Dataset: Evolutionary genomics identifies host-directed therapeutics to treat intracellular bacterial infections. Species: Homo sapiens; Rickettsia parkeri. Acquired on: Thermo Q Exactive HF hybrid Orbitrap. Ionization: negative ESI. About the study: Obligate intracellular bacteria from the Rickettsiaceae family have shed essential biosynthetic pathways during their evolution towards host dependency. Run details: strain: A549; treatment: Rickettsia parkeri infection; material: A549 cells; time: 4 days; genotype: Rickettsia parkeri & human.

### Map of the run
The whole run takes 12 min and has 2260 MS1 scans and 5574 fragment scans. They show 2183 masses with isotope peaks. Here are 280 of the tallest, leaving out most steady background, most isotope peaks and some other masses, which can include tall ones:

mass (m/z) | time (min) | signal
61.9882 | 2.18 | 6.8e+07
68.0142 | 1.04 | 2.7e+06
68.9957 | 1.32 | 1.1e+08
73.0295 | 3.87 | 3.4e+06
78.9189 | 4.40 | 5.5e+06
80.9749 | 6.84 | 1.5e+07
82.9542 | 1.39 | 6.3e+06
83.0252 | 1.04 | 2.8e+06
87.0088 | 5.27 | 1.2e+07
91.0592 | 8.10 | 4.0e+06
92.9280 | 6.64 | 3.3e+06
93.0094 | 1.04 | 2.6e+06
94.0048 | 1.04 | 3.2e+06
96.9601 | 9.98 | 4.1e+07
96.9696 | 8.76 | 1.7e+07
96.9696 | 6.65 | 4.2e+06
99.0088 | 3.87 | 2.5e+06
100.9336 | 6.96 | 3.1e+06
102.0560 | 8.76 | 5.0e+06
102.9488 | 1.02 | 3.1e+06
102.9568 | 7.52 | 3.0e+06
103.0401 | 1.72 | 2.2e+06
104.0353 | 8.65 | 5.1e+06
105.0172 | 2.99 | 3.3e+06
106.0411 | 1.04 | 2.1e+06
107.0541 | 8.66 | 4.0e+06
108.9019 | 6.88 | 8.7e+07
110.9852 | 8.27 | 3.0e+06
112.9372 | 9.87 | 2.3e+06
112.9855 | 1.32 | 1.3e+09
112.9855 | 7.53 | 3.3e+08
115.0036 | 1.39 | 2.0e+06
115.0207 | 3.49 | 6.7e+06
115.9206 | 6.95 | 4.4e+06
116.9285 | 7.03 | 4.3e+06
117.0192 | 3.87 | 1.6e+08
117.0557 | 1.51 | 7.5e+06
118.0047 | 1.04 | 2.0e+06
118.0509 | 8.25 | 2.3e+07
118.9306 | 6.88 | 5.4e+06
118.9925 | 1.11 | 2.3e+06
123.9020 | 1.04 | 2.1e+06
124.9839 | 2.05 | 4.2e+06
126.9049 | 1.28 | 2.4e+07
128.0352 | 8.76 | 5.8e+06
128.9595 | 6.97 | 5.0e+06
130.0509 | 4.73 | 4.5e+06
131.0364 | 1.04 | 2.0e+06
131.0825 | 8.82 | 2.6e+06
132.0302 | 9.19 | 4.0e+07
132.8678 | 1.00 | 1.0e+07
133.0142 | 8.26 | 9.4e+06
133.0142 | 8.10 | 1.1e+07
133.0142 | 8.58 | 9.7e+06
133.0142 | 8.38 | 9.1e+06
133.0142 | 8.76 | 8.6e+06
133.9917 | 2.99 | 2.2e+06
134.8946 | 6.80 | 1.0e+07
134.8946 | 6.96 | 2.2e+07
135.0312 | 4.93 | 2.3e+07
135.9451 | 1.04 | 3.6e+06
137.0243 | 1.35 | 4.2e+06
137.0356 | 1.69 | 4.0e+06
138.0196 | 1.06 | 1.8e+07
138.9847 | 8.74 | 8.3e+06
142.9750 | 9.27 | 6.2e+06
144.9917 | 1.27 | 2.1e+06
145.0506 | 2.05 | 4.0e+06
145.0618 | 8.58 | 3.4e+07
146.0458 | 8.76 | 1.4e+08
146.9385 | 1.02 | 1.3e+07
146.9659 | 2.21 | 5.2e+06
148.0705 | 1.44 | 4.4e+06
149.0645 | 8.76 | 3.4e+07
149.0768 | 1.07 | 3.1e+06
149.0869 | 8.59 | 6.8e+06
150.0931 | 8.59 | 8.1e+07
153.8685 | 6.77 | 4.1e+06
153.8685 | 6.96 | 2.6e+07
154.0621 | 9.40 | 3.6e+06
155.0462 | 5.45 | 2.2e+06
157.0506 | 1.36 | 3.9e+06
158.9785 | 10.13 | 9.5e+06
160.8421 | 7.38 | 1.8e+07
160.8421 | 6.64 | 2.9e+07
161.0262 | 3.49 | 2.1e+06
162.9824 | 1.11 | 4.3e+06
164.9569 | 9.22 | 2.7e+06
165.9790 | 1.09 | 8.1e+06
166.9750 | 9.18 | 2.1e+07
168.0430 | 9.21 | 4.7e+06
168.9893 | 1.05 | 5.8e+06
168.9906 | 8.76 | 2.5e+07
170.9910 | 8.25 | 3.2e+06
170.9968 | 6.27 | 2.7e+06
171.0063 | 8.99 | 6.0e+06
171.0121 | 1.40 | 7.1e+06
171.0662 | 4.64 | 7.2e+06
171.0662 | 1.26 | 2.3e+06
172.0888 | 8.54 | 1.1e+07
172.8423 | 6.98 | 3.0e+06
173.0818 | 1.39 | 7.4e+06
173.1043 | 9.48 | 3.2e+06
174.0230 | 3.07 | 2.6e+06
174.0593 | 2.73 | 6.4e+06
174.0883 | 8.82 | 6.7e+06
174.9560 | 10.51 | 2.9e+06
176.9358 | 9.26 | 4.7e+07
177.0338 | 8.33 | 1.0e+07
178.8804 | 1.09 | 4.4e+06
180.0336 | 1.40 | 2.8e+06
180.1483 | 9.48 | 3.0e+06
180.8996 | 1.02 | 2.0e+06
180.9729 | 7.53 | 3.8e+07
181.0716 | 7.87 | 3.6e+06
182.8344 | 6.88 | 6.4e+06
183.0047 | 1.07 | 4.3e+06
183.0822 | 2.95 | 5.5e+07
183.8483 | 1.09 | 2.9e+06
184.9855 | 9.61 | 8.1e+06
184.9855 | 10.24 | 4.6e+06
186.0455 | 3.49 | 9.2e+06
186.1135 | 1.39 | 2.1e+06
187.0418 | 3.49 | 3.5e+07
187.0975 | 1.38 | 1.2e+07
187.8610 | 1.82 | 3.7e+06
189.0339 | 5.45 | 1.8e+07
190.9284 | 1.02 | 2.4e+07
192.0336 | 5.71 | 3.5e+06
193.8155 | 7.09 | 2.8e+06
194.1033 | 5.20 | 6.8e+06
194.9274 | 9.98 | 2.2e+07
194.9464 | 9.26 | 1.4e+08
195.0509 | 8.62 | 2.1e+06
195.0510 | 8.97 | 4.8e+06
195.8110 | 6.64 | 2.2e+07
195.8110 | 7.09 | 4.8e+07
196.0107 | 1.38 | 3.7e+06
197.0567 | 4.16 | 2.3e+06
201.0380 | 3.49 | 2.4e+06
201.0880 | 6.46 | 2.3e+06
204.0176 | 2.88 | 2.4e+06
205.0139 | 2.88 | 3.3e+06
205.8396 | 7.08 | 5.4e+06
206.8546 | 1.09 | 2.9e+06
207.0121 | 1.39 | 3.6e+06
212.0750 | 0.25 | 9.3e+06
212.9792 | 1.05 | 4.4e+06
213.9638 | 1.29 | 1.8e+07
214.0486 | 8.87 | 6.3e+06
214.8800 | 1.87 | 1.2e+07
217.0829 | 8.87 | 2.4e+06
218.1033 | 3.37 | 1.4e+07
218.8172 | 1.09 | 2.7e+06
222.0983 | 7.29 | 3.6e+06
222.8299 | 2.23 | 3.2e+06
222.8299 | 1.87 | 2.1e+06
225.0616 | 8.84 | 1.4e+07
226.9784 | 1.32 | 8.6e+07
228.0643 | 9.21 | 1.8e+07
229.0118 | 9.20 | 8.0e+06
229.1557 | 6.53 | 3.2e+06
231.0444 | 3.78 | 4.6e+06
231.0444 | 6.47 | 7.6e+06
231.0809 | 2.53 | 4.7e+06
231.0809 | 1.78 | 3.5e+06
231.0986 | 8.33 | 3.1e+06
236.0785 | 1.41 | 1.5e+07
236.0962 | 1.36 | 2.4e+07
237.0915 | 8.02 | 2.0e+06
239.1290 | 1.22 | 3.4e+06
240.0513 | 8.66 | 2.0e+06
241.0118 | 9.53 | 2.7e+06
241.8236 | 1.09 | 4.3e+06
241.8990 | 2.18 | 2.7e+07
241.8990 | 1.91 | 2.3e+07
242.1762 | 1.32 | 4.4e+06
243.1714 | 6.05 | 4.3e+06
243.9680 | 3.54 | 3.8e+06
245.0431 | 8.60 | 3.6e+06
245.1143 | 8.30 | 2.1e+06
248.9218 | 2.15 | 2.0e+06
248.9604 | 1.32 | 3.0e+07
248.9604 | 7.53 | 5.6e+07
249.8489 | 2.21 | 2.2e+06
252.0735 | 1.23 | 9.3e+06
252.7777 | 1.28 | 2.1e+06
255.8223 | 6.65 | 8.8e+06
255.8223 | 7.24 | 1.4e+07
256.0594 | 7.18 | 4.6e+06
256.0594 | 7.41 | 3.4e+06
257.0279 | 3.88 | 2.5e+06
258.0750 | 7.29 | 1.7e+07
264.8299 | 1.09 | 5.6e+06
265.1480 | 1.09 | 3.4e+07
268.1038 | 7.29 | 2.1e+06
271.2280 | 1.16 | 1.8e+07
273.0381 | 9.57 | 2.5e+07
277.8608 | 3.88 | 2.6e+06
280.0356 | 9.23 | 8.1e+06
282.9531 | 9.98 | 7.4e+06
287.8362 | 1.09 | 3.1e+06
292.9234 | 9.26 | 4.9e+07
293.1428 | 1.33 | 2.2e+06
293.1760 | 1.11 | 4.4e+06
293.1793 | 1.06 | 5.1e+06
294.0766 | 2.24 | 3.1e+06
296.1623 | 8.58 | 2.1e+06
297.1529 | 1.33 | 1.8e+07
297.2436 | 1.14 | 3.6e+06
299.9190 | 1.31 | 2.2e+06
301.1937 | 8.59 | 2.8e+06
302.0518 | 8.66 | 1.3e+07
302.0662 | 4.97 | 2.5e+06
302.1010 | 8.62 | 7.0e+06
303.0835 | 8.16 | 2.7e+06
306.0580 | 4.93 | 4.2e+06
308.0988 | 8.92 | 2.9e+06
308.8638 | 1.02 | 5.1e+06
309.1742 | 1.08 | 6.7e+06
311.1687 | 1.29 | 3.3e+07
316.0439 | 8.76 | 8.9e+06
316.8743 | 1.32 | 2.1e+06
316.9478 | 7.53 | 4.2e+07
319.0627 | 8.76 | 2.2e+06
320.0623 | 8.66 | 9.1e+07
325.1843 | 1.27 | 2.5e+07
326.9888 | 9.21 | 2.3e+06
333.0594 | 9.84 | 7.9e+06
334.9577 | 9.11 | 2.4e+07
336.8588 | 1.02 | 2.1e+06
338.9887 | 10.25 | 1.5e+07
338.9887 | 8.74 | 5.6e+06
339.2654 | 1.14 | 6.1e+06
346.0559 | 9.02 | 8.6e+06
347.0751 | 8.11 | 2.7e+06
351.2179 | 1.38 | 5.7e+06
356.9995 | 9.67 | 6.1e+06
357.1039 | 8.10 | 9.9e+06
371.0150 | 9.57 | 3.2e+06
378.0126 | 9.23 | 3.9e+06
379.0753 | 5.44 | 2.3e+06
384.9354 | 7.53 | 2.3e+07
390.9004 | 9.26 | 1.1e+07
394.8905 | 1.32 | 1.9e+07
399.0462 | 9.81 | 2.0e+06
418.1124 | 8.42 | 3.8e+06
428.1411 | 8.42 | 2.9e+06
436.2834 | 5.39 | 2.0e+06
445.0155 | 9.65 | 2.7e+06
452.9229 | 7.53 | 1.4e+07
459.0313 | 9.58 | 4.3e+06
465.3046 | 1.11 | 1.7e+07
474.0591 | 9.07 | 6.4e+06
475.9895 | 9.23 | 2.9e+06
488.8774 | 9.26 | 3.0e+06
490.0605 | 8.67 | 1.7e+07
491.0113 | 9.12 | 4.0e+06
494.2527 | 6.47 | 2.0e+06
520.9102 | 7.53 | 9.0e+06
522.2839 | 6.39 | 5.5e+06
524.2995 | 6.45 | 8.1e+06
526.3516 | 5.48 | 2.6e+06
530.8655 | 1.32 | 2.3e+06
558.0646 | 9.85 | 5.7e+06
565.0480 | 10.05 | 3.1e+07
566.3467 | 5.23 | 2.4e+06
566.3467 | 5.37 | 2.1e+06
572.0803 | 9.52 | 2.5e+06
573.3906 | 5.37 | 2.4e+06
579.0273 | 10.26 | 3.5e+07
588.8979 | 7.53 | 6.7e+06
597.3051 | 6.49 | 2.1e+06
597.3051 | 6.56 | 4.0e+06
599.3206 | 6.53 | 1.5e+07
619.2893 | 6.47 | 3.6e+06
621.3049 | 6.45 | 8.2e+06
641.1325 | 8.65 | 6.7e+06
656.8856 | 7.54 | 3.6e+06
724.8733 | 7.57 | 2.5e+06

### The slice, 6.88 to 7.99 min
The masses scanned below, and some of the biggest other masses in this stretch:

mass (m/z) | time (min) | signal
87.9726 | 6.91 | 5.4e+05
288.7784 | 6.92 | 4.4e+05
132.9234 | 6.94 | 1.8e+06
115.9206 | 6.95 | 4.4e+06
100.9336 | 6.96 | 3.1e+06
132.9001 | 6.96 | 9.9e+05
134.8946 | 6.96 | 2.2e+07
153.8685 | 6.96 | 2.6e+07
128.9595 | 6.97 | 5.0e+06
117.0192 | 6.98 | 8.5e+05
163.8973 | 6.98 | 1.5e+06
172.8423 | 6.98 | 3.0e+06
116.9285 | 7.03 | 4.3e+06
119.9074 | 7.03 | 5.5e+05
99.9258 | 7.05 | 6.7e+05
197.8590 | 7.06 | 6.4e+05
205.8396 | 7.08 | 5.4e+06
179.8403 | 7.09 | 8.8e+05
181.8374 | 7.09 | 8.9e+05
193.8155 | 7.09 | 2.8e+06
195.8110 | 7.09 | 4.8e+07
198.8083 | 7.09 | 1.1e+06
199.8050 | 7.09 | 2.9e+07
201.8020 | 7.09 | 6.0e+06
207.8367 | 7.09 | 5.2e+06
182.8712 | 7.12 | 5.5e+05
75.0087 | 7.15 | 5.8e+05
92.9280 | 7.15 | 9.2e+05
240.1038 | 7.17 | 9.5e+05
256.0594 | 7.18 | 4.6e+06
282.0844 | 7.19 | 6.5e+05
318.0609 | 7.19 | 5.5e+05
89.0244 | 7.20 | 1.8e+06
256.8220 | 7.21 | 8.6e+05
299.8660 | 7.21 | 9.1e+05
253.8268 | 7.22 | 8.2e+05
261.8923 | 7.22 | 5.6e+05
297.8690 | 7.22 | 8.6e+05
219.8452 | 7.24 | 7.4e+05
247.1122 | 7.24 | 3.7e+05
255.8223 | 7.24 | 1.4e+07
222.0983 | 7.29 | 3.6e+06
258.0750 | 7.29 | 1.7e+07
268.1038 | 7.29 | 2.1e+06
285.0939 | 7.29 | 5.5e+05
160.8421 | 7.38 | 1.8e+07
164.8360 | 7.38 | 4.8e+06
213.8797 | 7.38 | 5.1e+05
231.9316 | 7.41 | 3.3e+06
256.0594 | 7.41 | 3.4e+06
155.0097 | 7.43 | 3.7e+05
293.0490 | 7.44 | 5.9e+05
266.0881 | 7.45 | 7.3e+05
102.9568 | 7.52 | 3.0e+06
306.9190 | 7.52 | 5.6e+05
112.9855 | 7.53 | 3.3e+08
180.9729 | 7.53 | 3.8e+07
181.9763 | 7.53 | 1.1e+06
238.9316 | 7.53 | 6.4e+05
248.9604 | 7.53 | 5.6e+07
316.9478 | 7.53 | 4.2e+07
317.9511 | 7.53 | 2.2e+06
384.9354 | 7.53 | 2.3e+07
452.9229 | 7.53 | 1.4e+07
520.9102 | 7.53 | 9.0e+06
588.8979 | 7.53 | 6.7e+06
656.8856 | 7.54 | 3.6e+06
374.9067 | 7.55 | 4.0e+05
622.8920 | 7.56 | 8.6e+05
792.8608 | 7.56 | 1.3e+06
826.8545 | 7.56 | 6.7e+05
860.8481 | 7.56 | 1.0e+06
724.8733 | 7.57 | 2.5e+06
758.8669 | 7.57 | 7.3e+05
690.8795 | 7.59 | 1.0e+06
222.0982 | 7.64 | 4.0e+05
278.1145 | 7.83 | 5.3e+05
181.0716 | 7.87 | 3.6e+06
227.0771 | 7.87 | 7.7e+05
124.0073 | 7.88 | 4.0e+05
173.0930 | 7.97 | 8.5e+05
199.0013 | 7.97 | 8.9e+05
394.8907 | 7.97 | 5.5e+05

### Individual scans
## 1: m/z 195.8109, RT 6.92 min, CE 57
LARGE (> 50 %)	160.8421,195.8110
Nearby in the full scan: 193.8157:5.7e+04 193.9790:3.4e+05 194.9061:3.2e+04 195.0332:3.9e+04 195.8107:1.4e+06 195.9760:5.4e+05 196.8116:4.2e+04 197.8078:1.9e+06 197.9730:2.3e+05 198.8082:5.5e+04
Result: Likely inorganic or metal-containing ion. A better scan would help confirm this.

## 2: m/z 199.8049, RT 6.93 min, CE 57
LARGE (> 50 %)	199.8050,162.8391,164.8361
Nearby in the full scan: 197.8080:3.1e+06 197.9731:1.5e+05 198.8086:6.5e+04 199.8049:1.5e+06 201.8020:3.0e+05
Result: Likely inorganic or metal-containing ion. A better scan would help confirm this.

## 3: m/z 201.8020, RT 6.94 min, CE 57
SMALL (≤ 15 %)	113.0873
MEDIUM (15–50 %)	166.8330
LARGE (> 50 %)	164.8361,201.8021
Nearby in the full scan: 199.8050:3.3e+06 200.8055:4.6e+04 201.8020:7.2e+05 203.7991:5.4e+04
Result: Likely inorganic or metal-containing ion.

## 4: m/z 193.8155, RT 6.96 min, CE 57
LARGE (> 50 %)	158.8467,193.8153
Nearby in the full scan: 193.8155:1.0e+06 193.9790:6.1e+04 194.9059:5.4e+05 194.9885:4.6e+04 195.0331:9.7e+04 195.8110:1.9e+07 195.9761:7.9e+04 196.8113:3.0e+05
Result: Likely inorganic or metal-containing ion.

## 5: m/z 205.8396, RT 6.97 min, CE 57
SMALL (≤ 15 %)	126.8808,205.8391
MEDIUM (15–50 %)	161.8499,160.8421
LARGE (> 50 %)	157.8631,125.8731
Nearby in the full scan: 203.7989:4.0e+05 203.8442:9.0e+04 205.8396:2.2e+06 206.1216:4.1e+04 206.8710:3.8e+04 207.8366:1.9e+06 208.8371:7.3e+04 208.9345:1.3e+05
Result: Likely inorganic or metal-containing ion.

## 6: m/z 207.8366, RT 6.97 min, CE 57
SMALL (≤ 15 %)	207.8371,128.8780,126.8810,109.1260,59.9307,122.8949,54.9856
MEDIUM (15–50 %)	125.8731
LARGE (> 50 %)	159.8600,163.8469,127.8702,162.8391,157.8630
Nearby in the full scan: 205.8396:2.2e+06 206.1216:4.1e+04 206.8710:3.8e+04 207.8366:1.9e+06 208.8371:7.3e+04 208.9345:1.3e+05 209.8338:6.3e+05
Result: Likely inorganic or metal-containing ion.

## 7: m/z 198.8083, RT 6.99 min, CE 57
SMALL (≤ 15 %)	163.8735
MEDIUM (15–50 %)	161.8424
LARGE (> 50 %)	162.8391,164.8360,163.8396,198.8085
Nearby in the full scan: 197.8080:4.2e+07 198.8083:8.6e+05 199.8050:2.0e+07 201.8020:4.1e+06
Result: Likely inorganic or metal-containing ion.

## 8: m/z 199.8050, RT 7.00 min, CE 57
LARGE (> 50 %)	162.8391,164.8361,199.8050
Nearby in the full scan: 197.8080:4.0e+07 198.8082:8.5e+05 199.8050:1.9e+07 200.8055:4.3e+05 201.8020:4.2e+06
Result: Likely inorganic or metal-containing ion. A better scan would help confirm this.

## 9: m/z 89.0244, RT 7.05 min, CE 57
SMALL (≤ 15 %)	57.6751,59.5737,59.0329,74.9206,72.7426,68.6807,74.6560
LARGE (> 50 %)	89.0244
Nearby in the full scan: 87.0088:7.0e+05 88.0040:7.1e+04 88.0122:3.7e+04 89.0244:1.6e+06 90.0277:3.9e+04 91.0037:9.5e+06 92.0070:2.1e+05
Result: Composition C3H5O3-; not identified further. A better scan would help confirm this.

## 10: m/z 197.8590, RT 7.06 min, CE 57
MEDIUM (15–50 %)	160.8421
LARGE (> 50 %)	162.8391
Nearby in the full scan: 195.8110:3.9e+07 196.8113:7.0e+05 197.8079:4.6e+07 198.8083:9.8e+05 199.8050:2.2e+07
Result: Likely inorganic or metal-containing ion. A better scan would help confirm this. The spectrum may be mixed.

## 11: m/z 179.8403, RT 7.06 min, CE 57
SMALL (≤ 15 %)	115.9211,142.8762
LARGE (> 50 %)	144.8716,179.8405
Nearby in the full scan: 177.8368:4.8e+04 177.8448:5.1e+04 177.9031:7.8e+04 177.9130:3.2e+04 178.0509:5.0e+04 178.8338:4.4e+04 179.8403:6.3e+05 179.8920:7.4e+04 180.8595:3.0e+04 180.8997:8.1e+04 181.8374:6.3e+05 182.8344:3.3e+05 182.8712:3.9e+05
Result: Likely inorganic or metal-containing ion. A better scan would help confirm this.

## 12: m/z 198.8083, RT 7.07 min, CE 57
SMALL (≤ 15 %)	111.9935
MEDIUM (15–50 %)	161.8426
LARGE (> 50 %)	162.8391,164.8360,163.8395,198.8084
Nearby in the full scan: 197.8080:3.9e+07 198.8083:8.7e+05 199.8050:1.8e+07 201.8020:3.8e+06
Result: Likely inorganic or metal-containing ion.

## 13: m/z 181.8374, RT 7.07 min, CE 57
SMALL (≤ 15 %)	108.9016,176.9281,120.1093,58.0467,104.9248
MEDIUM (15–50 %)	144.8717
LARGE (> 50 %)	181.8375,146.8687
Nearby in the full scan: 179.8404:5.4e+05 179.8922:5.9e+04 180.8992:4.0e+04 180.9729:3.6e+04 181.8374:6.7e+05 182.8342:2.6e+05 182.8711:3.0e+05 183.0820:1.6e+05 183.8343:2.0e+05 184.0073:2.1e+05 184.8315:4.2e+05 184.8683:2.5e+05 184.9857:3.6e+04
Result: Likely inorganic or metal-containing ion. A better scan would help confirm this.

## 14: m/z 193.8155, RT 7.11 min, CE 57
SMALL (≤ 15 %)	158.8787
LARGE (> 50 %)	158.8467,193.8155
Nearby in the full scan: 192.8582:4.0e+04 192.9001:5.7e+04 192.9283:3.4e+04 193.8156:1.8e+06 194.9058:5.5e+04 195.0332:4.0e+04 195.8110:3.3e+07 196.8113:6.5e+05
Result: Likely inorganic or metal-containing ion. A better scan would help confirm this.

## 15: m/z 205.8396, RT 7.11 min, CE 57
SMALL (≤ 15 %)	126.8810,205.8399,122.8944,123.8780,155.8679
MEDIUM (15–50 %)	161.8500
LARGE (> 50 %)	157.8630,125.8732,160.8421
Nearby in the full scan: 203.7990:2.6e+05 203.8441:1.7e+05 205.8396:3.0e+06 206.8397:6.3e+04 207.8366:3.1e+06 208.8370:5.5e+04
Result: Likely inorganic or metal-containing ion.

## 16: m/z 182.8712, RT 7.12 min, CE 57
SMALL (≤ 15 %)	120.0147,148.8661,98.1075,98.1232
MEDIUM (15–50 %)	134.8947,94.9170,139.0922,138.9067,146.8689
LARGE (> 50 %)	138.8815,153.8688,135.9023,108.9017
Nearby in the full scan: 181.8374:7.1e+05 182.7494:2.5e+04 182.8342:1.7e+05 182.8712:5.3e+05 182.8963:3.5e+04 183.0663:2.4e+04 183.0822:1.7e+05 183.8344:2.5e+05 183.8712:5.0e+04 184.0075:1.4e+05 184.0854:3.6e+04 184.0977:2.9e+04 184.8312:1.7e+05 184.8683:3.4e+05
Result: Likely inorganic or metal-containing ion.

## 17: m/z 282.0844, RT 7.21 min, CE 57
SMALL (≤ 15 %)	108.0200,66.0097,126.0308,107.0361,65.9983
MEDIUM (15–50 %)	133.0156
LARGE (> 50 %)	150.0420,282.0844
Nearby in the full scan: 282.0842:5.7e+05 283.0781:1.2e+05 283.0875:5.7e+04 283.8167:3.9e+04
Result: Putatively Guanosine (C10H13N5O5, [M-H]-): Nc1nc(=O)c2ncn(C3OC(CO)C(O)C3O)c2[nH]1. Compound class: Nucleosides, nucleotides, and analogues / Purine nucleosides.
Fragment ions:
m/z 282.0844 C10H12N5O5- (precursor)
m/z 150.0420 C5H4N5O- (piece *n1cnc2c(=O)nc(N)[nH]c21)
m/z 126.0308 C4H4N3O2- loss of C6H8N2O3
m/z 108.0200 C4H2N3O- loss of C6H10N2O4
m/z 107.0361 C4H3N4- loss of C6H9NO5

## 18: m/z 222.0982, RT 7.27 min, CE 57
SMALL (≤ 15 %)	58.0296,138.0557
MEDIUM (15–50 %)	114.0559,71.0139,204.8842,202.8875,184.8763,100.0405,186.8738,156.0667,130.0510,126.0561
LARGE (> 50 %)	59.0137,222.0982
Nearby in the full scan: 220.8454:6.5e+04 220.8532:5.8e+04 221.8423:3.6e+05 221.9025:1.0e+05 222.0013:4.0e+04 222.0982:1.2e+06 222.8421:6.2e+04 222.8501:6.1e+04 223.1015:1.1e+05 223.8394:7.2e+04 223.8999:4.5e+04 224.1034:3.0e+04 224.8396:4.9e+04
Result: Composition C8H16NO6-; not identified further. Likely class: Organooxygen compounds.
Fragment ions:
m/z 222.0982 C8H16NO6- (precursor)
m/z 156.0667 C7H10NO3-
m/z 138.0557 C7H8NO2-
m/z 130.0510 C5H8NO3- loss of C3H8O3
m/z 126.0561 C6H8NO2-
m/z 114.0559 C5H8NO2- loss of C3H8O4
m/z 100.0405 C4H6NO2- loss of C4H10O4
m/z 71.0139 C3H3O2- loss of C5H13NO4
m/z 59.0137 C2H3O2- loss of C6H13NO4
m/z 58.0296 C2H4NO- loss of C6H12O5

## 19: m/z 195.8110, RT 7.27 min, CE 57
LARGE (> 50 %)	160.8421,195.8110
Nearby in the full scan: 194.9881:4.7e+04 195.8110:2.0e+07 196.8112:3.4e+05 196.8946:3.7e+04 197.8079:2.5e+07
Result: Likely inorganic or metal-containing ion. A better scan would help confirm this.

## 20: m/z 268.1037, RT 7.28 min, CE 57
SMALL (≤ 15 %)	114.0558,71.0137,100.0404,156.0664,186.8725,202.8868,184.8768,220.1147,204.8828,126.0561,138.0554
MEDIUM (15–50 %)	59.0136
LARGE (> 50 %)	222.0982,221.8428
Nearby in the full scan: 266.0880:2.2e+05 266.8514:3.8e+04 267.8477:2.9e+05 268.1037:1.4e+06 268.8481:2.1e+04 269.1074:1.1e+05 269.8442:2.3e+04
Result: Elutes with scan 18, and together they fit one molecule, C8H17NO6, as [M-H]- there and [M+HCOO]- here. So this ion is probably C9H18NO8-.
Fragment ions:
m/z 222.0982 C8H16NO6- loss of CH2O2
m/z 156.0664 C7H10NO3-
m/z 126.0561 C6H8NO2-
m/z 114.0558 C5H8NO2- loss of C4H10O6
m/z 100.0404 C4H6NO2- loss of C5H12O6
m/z 71.0137 C3H3O2- loss of C6H15NO6
m/z 59.0136 C2H3O2-

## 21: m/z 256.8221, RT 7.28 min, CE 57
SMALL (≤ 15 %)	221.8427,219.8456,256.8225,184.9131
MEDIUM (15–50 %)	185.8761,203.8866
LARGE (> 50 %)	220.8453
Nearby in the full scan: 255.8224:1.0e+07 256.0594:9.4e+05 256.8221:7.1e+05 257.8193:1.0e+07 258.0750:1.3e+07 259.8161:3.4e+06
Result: Likely inorganic or metal-containing ion.

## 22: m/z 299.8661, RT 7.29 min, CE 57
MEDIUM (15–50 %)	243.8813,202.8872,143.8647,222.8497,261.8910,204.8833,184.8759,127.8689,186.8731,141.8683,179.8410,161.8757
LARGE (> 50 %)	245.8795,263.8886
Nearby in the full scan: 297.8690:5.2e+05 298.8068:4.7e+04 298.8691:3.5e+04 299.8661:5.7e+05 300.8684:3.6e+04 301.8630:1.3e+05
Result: Likely inorganic or metal-containing ion.

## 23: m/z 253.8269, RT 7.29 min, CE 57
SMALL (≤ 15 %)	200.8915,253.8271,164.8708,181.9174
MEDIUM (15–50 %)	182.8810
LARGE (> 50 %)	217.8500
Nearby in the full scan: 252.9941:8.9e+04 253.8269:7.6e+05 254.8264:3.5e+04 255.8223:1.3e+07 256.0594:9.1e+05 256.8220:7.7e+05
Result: Likely inorganic or metal-containing ion.

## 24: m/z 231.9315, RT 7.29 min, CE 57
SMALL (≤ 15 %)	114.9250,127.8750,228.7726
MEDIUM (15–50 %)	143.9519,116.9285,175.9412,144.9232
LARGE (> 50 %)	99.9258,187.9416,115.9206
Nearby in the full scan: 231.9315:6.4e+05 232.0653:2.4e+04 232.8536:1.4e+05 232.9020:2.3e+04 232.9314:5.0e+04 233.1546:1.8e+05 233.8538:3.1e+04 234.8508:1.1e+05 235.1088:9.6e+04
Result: Likely inorganic or metal-containing ion.

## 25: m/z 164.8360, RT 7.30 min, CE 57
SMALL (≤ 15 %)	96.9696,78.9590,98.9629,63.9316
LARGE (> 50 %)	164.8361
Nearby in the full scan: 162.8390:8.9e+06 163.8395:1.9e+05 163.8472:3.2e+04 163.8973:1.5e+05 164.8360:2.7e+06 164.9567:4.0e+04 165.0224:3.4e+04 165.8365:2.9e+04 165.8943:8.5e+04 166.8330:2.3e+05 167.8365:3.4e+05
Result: Likely inorganic or metal-containing ion.

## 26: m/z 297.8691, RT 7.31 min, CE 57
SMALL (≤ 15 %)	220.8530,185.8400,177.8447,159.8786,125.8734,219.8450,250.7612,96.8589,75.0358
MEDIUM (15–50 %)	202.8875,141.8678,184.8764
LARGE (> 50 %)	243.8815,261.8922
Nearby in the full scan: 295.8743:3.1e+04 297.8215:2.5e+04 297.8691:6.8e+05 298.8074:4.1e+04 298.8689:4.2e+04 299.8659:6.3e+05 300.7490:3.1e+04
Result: Likely inorganic or metal-containing ion.

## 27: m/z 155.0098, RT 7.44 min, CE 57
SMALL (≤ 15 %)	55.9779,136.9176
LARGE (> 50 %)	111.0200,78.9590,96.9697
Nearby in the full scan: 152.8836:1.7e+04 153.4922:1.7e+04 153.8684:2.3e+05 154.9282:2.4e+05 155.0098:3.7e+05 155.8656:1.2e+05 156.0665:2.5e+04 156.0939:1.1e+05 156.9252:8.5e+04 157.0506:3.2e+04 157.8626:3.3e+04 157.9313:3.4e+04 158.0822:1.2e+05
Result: Losses from the precursor: CO2 to 111.0200. No confident formula. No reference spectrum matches.

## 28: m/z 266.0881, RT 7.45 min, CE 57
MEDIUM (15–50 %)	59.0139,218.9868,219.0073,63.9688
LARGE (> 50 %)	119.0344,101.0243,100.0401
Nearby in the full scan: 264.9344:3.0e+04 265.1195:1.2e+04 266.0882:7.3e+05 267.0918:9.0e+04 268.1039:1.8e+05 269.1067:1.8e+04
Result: Composition C9H16NO8-; not identified further. Likely class: Organooxygen compounds.
Fragment ions:
m/z 119.0344 C4H7O4- loss of C5H9NO4
m/z 101.0243 C4H5O3- loss of C5H11NO5
m/z 100.0401 C4H6NO2- loss of C5H10O6
m/z 59.0139 C2H3O2-

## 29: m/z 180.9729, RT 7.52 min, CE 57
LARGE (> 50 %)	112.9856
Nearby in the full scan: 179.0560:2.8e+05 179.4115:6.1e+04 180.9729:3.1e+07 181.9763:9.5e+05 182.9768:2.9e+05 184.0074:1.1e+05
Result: Ion C3HF3NaO4-, likely [M-H+HCOONa]- of C2HF3O2; structure open. Likely class: Carboxylic acids and derivatives. This ion alone may not settle the call.
Fragment ions:
m/z 112.9856 C2F3O2- loss of CHNaO2

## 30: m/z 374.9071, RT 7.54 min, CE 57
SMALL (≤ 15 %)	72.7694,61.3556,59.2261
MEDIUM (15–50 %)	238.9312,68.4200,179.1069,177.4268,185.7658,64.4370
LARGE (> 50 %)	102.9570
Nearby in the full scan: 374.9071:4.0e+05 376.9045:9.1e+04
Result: Probably not a sample metabolite as such: salt cluster ion, C5H5O10ClNa5-. A better scan would help confirm this.

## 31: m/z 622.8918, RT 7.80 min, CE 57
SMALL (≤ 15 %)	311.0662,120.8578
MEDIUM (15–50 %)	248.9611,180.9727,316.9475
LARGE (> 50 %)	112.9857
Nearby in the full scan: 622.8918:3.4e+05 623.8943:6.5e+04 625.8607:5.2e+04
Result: Likely inorganic or metal-containing ion.

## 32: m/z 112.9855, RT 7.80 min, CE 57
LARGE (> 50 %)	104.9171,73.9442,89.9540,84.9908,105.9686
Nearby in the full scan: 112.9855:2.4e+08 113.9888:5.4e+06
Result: This mass peaks at the same time as that of scan 29, and the two masses fit one molecule, C2HF3O2, as [M-H+HCOONa]- there and [M-H]- here. So this ion is probably C2F3O2-.

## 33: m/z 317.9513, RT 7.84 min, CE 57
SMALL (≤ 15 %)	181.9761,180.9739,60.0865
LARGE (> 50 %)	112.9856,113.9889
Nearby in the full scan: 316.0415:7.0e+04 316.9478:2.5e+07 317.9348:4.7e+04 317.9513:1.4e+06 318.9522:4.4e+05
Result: Likely inorganic or metal-containing ion.

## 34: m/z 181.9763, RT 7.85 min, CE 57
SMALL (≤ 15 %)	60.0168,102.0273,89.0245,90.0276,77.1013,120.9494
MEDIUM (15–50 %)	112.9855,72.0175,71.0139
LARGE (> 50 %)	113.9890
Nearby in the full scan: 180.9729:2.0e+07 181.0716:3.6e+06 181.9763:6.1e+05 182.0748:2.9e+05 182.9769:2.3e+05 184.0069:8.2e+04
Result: No confident formula. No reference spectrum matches.

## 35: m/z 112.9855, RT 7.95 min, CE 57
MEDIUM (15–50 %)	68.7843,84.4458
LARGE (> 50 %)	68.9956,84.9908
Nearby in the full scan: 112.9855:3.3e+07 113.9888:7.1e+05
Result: This mass peaks at the same time as that of scan 29, and the two masses fit one molecule, C2HF3O2, as [M-H+HCOONa]- there and [M-H]- here. [M-H]- of C2HF3O2; best candidate, uncertain: Trifluoroacetic acid, O=C(O)C(F)(F)F.
Fragment ions:
m/z 84.9908 CF3O- loss of CO
m/z 68.9956 CF3- loss of CO2
Candidates for C2HF3O2 [M-H]-, with the chance of each:
Trifluoroacetic acid, O=C(O)C(F)(F)F, p=0.63
not listed, p=0.37

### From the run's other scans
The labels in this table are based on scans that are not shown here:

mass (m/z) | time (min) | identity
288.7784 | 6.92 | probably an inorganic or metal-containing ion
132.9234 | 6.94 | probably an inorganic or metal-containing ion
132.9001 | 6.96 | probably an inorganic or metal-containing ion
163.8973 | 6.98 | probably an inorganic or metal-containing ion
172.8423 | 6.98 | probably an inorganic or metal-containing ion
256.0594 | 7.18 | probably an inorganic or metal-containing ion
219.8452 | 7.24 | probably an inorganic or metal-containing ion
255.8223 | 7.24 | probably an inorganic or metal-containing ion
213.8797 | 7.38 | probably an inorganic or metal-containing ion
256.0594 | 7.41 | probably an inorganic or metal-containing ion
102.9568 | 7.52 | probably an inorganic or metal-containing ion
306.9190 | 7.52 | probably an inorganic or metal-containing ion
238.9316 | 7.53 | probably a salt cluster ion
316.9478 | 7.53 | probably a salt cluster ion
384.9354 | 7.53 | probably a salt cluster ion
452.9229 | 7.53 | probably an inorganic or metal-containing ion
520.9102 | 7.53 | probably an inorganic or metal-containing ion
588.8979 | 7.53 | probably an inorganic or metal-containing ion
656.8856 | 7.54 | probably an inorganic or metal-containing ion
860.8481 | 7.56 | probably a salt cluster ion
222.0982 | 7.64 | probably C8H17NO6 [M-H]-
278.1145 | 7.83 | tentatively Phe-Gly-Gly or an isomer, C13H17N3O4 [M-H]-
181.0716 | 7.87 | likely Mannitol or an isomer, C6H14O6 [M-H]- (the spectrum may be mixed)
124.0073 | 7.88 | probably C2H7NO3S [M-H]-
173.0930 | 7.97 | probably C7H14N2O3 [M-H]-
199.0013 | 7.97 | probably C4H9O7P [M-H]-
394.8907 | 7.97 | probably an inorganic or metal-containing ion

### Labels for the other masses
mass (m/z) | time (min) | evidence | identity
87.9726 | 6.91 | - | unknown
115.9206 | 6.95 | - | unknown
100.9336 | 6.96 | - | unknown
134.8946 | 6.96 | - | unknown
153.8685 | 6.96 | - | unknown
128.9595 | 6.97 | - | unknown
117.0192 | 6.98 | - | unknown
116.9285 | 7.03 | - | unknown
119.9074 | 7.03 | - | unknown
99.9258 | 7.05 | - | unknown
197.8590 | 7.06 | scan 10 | probably an inorganic or metal-containing ion
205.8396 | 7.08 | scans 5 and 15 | probably an inorganic or metal-containing ion
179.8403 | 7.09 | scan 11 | probably an inorganic or metal-containing ion
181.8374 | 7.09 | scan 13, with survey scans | probably an isotope peak of 179.8403
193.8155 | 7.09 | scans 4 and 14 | probably an inorganic or metal-containing ion
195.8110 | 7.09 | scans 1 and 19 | probably an inorganic or metal-containing ion
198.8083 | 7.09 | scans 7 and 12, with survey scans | probably an isotope peak of 195.8110
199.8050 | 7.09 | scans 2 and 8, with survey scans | probably an isotope peak of 197.8079
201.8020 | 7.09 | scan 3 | probably an inorganic or metal-containing ion
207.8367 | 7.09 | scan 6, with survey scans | probably an isotope peak of 205.8396
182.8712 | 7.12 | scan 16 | probably an inorganic or metal-containing ion
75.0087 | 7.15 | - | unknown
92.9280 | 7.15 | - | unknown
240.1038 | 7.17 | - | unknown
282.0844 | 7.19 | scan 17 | putatively Guanosine, C10H13N5O5 [M-H]-
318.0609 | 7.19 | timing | probably [M+Cl]- of the molecule that gives 282.0844 (putatively Guanosine)
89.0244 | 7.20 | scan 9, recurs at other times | probably C3H5O3- (perhaps background, or a peak's tail)
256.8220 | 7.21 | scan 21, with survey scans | probably an isotope peak of 255.8223
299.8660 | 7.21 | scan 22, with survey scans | probably an isotope peak of 297.8690
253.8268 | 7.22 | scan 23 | probably an inorganic or metal-containing ion
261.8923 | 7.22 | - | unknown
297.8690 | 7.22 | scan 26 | probably an inorganic or metal-containing ion
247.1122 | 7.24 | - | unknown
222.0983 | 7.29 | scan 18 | C8H16NO6-, which with 268.1038, 258.0750 and 285.0939 fits [M-H]- of C8H17NO6
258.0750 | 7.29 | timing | probably [M+Cl]- of the molecule that gives 222.0983 (C8H17NO6)
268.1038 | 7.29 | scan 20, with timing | probably [M+HCOO]- of the molecule that gives 222.0983 (C8H17NO6)
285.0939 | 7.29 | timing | probably [M+NO3]- of the molecule that gives 222.0983 (C8H17NO6)
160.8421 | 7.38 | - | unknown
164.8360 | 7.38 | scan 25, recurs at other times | probably an inorganic or metal-containing ion (perhaps background, or a peak's tail)
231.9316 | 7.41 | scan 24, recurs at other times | probably an inorganic or metal-containing ion (perhaps background, or a peak's tail)
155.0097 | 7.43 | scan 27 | unknown
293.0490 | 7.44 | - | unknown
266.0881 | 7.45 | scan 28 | C9H16NO8-
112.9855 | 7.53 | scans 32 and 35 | tentatively Trifluoroacetic acid, C2HF3O2 [M-H]-, usually a lab contaminant
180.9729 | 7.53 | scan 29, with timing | probably [M-H+HCOONa]- of the molecule that gives 112.9855 (tentatively Trifluoroacetic acid), usually a lab contaminant
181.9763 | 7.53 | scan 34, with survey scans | probably an isotope peak of 180.9729
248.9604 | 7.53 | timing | probably [2M+Na-2H]- of the molecule that gives 112.9855 (tentatively Trifluoroacetic acid), usually a lab contaminant
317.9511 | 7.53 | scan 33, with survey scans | probably an isotope peak of 316.9478
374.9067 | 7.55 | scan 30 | probably a salt cluster ion
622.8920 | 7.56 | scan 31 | probably an inorganic or metal-containing ion
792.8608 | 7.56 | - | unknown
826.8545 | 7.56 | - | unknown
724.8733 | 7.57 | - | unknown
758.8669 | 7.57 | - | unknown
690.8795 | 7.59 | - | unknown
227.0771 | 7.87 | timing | probably [M+HCOO]- of the molecule that gives 181.0716 (likely Mannitol or an isomer)

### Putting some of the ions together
- At 7.19 min, 2 masses probably come from one molecule, putatively Guanosine (C10H13N5O5): 282.0844 [M-H]- and 318.0609 [M+Cl]-.
- At 7.29 min, 4 masses probably come from one molecule, C8H17NO6: 222.0983 [M-H]-, 268.1038 [M+HCOO]-, 258.0750 [M+Cl]- and 285.0939 [M+NO3]-.
- At 7.53 min, 3 masses probably come from one molecule, tentatively Trifluoroacetic acid (C2HF3O2), usually a lab contaminant: 112.9855 [M-H]-, 180.9729 [M-H+HCOONa]- and 248.9604 [2M+Na-2H]-.
- At 7.87 min, 2 masses probably come from one molecule, likely Mannitol or an isomer (C6H14O6): 181.0716 [M-H]- and 227.0771 [M+HCOO]-.